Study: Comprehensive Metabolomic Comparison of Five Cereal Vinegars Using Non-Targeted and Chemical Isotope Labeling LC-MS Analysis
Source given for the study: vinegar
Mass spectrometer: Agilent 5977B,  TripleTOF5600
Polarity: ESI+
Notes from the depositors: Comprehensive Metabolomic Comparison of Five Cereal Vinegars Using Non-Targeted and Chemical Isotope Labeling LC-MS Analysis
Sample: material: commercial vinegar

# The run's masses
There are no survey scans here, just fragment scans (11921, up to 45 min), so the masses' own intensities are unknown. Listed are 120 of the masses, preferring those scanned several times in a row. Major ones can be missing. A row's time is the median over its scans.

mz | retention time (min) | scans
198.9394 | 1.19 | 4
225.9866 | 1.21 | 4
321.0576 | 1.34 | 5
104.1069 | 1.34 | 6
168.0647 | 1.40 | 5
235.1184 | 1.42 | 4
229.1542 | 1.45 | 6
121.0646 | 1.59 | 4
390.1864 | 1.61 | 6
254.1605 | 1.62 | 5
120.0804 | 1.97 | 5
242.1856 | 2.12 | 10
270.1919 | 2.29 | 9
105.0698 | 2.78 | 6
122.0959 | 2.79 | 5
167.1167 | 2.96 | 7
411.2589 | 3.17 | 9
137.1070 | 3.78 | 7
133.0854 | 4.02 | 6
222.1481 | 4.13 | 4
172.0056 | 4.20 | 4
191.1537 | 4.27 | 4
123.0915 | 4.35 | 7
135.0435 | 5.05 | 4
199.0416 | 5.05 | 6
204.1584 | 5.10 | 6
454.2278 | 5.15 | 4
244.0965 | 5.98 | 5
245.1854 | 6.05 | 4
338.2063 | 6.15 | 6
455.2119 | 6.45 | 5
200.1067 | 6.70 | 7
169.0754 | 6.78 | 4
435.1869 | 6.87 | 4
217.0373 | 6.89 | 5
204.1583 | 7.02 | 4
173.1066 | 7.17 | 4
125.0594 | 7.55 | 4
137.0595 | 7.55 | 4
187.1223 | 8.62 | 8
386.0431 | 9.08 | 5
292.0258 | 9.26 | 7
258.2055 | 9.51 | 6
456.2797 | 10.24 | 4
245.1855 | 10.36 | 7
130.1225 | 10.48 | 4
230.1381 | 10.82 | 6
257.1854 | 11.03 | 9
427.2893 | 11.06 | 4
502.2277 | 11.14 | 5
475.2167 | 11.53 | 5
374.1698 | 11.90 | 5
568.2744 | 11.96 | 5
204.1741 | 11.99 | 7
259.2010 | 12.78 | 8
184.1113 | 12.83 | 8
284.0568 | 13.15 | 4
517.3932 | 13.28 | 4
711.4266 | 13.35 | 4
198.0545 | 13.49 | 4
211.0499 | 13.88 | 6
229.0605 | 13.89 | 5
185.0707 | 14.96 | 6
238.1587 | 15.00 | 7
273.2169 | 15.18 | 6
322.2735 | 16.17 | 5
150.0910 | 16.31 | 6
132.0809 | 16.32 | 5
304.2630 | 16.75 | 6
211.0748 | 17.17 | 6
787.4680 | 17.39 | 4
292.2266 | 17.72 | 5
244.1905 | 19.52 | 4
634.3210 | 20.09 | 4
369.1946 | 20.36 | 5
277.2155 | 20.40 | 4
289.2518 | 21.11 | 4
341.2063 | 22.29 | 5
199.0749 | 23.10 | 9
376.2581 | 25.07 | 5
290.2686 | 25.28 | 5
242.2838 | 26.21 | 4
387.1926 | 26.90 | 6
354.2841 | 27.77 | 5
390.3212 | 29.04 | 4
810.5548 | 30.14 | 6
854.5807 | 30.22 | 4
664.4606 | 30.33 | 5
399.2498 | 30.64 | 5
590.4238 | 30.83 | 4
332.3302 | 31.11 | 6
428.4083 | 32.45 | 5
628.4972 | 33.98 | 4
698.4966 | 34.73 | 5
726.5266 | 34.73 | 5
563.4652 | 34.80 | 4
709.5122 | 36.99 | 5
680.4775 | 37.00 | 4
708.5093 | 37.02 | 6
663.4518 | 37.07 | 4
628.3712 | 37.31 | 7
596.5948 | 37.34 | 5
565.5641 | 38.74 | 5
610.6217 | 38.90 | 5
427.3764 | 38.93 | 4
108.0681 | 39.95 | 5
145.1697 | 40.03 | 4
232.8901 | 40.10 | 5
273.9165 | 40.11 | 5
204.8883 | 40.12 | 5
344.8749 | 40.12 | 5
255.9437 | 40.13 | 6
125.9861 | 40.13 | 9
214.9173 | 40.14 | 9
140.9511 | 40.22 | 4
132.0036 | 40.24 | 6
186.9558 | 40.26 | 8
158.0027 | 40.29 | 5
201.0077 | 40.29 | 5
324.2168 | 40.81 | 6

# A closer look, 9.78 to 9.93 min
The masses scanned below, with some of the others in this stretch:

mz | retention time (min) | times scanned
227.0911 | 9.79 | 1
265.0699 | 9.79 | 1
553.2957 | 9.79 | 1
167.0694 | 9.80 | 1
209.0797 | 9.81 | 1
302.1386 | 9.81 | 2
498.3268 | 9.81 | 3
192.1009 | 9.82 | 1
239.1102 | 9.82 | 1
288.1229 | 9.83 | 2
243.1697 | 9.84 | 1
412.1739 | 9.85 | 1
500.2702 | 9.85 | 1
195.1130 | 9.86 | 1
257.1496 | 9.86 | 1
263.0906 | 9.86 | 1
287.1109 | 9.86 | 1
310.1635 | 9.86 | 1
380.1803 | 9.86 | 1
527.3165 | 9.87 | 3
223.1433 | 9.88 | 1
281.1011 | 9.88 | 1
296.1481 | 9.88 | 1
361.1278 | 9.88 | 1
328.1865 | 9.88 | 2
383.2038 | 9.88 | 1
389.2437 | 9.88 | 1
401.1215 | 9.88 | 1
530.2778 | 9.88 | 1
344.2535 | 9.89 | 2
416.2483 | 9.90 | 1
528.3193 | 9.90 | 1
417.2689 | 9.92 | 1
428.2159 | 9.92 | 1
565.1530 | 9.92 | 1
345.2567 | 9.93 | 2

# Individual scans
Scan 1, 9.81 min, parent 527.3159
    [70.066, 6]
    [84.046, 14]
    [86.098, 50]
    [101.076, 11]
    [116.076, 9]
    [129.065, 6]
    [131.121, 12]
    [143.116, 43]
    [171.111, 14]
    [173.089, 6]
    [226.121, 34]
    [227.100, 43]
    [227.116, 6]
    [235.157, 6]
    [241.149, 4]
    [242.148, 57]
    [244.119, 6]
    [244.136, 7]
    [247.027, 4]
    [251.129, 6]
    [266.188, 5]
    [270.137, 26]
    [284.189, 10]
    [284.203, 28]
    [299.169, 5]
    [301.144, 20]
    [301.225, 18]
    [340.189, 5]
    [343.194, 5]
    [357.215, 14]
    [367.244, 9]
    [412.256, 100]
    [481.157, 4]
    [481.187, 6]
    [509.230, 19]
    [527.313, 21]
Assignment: Ion C24H43N6O7+, likely [M+H]+ of C24H42N6O7; structure open. Estimated probability 0.93. Class: Carboxylic acids and derivatives.
Annotated peaks:
  70.066 C4H8N+
  242.148 C6H20N5O5+
  266.188 C14H24N3O2+
  301.225 C14H29N4O3+
  343.194 C10H27N6O7+
  357.215 C16H29N4O5+
  412.256 C19H34N5O5+
  527.313 precursor

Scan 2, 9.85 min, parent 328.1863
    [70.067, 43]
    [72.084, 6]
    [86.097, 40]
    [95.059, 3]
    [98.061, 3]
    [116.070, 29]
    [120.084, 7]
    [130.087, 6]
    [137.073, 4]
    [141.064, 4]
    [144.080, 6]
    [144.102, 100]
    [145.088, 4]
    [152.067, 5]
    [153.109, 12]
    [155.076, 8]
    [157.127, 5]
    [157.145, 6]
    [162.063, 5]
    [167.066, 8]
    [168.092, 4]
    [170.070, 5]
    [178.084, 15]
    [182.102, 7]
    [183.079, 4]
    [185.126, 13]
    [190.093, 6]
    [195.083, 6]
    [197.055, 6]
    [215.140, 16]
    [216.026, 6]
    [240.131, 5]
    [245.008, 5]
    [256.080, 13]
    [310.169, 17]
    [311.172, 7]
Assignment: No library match. No formula scored well. Small ions: 144.102 C7H14NO2+, 144.080 C10H10N+, 130.087 C6H12NO2+, 116.070 C5H10NO2+, 86.097 C5H12N+. Commonly read as 86.097 (leucine or isoleucine immonium), though other structures fit.

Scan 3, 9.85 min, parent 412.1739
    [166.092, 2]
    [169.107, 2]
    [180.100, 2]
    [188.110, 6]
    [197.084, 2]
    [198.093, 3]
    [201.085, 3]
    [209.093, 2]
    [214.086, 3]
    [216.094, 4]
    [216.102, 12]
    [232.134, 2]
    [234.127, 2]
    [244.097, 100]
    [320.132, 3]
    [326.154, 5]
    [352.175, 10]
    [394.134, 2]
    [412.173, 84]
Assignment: Tentative composition C23H26NO6+. Estimated probability 0.59.
Annotated peaks:
  216.102 C13H14NO2+
  244.097 C14H14NO3+
  412.173 precursor

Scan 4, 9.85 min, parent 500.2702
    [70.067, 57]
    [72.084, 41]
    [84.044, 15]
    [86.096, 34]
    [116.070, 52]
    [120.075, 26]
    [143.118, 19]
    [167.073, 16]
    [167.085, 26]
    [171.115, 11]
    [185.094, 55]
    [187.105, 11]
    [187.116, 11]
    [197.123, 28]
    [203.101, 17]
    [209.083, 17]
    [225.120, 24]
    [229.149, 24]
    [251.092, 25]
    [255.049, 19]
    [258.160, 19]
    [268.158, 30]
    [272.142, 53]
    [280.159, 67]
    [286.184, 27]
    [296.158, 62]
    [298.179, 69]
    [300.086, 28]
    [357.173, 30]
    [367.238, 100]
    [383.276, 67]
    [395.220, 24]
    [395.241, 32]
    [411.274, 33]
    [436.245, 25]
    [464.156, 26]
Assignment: Tentative composition C22H38N5O8+. The call may need more than this one scan. Estimated probability 0.68.
Annotated peaks:
  84.044 C4H6NO+
  86.096 C5H12N+
  116.070 C5H10NO2+
  143.118 C7H15N2O+
  167.073 C12H9N+•
  167.085 C13H11+
  185.094 C11H11N3+•
  209.083 C12H9N4+
  225.120 C6H17N4O5+
  255.049 C11H11O7+
  258.160 C15H20N3O+
  272.142 C20H18N+
  298.179 C19H24NO2+
  300.086 C13H16O8+•
  383.276 C20H37N3O4+•
  395.220 C20H31N2O6+
  395.241 C17H35N2O8+
  411.274 C21H37N3O5+•

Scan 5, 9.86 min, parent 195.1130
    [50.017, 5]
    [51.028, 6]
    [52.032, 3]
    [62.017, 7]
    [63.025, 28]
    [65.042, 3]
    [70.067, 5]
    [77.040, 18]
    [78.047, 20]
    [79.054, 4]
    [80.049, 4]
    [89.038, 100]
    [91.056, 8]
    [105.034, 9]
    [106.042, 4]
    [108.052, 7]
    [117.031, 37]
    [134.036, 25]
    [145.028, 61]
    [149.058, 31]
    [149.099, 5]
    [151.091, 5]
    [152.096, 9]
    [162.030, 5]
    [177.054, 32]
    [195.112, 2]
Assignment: Tentative composition C10H15N2O2+. May be an in-source fragment.

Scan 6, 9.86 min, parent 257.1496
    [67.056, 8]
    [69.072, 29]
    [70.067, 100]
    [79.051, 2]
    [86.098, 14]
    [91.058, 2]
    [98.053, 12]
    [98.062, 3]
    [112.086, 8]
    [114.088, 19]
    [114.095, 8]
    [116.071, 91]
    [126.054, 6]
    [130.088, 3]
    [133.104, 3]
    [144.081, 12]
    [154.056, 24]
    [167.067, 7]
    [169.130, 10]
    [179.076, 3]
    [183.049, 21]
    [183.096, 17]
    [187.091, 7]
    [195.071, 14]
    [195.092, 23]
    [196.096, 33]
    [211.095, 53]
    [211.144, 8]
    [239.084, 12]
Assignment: Ion C12H21N2O4+, likely [M+H]+ of C12H20N2O4; structure open.

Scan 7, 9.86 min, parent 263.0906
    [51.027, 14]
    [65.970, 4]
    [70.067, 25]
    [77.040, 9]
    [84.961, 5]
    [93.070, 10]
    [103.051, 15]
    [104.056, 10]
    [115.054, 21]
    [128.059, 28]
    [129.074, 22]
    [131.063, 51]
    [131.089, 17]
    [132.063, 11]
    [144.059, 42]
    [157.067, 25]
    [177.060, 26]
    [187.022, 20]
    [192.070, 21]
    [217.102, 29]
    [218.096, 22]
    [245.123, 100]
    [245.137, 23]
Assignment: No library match. No formula scored well. Small ions: 115.054 C9H7+, 93.070 C7H9+, 77.040 C6H5+.

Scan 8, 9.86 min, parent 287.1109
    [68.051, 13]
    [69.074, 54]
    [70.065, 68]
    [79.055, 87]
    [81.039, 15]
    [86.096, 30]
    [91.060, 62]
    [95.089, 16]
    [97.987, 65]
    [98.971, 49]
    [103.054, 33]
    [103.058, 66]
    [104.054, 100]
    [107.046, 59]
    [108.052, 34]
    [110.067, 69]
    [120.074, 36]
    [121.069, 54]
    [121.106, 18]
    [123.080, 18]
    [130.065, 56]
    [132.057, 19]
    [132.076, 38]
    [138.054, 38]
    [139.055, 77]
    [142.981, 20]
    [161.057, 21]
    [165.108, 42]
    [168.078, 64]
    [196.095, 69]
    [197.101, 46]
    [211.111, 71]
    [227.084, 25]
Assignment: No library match. No formula scored well. Small ions: 130.065 C9H8N+, 103.054 C8H7+, 86.096 C5H12N+, 79.055 C6H7+, 70.065 C4H8N+. Commonly read as 130.065 (indole methylene), 86.096 (leucine or isoleucine immonium), 70.065 (proline immonium), though other structures fit.

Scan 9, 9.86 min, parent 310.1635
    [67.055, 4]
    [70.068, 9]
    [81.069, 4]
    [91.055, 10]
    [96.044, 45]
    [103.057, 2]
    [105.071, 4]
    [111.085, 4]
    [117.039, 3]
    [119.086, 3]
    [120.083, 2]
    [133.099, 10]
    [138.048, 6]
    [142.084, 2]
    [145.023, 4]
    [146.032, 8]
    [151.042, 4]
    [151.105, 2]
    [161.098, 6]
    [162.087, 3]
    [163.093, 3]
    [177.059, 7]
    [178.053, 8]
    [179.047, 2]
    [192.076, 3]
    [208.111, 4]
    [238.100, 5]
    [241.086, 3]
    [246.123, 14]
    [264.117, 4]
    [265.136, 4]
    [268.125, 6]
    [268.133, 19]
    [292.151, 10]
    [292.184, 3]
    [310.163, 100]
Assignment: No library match. No formula scored well. Small ions: 119.086 C9H11+, 105.071 C8H9+, 91.055 C7H7+, 67.055 C5H7+. Commonly read as 91.055 (benzyl or tropylium), though other structures fit.

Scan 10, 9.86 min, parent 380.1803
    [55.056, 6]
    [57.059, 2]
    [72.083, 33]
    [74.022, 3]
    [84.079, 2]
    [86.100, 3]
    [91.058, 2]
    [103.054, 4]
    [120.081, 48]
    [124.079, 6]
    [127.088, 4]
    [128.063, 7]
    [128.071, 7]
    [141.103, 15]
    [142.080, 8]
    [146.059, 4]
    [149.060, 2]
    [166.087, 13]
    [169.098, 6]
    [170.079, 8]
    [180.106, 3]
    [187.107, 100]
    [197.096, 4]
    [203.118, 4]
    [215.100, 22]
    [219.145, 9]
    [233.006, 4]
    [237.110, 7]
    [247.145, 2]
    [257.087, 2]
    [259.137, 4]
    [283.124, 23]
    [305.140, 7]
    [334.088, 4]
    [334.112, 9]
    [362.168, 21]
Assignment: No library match. No formula scored well. Small ions: 128.071 C6H10NO2+, 120.081 C8H10N+. Commonly read as 120.081 (phenylalanine immonium), though other structures fit.

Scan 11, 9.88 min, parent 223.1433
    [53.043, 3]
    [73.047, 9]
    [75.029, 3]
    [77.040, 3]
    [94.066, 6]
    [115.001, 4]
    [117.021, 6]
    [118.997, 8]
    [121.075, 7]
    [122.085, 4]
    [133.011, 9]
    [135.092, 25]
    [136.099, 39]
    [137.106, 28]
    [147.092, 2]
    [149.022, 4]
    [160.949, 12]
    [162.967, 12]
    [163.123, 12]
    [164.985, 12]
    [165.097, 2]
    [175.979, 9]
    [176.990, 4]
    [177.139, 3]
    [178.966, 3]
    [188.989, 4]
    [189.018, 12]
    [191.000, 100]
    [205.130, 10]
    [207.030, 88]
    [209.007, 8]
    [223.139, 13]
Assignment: The ion is C12H19N2O2+. Much of the strong signal is not assigned to this ion.

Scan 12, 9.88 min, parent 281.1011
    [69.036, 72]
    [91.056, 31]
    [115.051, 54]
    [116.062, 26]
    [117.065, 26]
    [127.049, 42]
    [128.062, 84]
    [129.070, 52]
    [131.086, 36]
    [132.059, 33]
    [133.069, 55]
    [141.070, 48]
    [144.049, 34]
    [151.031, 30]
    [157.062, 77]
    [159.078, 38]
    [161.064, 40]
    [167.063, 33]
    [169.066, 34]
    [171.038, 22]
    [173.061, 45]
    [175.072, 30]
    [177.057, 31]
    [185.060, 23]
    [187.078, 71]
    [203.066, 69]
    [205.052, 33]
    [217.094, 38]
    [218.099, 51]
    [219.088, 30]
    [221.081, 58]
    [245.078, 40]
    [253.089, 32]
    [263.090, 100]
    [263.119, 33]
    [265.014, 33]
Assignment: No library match. No formula scored well. Neutral losses: C2H4O2 to 221.081. Small ions: 141.070 C11H9+, 131.086 C10H11+, 129.070 C10H9+, 117.065 C4H9N2O2+.

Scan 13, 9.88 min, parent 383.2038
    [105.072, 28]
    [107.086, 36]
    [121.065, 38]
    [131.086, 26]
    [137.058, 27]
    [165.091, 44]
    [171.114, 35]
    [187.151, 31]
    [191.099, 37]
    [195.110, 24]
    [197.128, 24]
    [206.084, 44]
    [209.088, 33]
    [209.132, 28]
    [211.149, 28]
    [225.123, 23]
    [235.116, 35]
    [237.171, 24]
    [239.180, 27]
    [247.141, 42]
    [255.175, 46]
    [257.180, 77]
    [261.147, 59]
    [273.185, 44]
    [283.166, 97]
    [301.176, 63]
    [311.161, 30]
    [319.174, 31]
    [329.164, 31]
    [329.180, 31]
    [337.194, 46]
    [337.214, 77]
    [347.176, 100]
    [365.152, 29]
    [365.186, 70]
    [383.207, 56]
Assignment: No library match. No formula scored well. Small ions: 131.086 C10H11+, 107.086 C8H11+.

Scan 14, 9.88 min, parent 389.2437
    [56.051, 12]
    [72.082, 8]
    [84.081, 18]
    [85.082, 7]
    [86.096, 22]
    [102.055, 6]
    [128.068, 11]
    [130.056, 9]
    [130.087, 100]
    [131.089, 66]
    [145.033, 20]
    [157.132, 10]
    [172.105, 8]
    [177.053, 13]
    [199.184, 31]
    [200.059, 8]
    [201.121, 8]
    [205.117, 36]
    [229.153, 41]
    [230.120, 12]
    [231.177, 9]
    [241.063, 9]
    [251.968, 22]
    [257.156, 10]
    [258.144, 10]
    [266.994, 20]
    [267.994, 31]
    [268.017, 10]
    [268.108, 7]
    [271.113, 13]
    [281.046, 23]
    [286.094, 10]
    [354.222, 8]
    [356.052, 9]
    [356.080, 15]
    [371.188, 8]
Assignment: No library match. No formula scored well. Small ions: 130.087 C6H12NO2+, 102.055 C4H8NO2+, 86.096 C5H12N+, 84.081 C5H10N+, 72.082 C4H10N+. Commonly read as 86.096 (leucine or isoleucine immonium), 84.081 (lysine or pipecolate immonium), though other structures fit.

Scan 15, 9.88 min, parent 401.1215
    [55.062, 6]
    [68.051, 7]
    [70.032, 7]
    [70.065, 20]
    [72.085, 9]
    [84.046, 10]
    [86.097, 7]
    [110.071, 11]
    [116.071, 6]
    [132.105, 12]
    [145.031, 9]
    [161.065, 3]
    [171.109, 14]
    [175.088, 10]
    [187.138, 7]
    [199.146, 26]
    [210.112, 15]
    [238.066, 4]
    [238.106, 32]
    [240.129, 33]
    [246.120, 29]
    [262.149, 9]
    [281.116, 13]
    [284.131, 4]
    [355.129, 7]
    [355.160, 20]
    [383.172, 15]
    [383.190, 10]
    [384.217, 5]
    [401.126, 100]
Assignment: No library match. No formula scored well. Small ions: 116.071 C5H10NO2+, 86.097 C5H12N+, 70.065 C4H8N+. Commonly read as 86.097 (leucine or isoleucine immonium), 70.065 (proline immonium), though other structures fit.

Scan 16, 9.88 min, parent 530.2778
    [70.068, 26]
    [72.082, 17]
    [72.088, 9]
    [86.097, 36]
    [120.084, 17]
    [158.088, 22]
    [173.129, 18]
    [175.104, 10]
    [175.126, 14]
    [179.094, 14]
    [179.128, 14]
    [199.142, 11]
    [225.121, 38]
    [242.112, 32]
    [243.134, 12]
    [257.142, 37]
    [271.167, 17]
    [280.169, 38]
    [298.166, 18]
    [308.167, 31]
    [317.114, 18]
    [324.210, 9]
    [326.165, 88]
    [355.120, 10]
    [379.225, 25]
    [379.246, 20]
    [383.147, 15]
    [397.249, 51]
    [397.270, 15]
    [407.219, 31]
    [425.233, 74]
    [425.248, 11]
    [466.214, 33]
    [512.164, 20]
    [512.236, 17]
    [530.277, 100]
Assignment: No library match. No formula scored well. Small ions: 86.097 C5H12N+, 72.082 C4H10N+. Commonly read as 86.097 (leucine or isoleucine immonium), though other structures fit.

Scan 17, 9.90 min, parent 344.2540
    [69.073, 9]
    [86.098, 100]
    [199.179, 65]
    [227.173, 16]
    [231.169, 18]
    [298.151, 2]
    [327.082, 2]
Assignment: Tentative composition C17H34N3O4+. The call may need more than this one scan. Estimated probability 0.81.
Annotated peaks:
  86.098 C5H12N+
  199.179 C11H23N2O+

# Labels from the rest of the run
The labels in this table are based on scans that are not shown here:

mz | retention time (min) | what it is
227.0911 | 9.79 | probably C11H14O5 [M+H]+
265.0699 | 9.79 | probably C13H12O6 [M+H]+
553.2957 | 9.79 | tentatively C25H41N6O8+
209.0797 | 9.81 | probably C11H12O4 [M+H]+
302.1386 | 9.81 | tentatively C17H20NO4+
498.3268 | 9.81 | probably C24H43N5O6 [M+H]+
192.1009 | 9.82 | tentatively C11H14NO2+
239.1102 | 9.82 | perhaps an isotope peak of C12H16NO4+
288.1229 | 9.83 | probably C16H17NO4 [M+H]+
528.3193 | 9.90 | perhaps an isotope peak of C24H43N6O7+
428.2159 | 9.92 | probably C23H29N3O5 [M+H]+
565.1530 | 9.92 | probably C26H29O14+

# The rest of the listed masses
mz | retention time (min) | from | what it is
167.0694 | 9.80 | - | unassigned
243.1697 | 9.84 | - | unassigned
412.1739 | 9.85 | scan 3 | tentatively C23H26NO6+
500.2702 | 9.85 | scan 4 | tentatively C22H38N5O8+
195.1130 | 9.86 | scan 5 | tentatively C10H15N2O2+
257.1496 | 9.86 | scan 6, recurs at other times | probably C12H20N2O4 [M+H]+ (perhaps background, or a peak's tail)
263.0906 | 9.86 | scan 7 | unassigned
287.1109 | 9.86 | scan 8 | unassigned
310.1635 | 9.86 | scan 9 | unassigned
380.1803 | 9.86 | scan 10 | unassigned
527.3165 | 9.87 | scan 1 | probably C24H42N6O7 [M+H]+
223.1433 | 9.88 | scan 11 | probably C12H19N2O2+ (the spectrum may be mixed)
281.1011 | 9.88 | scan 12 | unassigned
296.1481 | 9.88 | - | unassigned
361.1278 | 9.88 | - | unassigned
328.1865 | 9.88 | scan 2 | unassigned
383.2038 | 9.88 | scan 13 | unassigned
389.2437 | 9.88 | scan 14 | unassigned
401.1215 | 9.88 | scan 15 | unassigned
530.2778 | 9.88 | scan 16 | unassigned
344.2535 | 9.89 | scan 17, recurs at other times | tentatively C17H34N3O4+ (perhaps background, or a peak's tail)
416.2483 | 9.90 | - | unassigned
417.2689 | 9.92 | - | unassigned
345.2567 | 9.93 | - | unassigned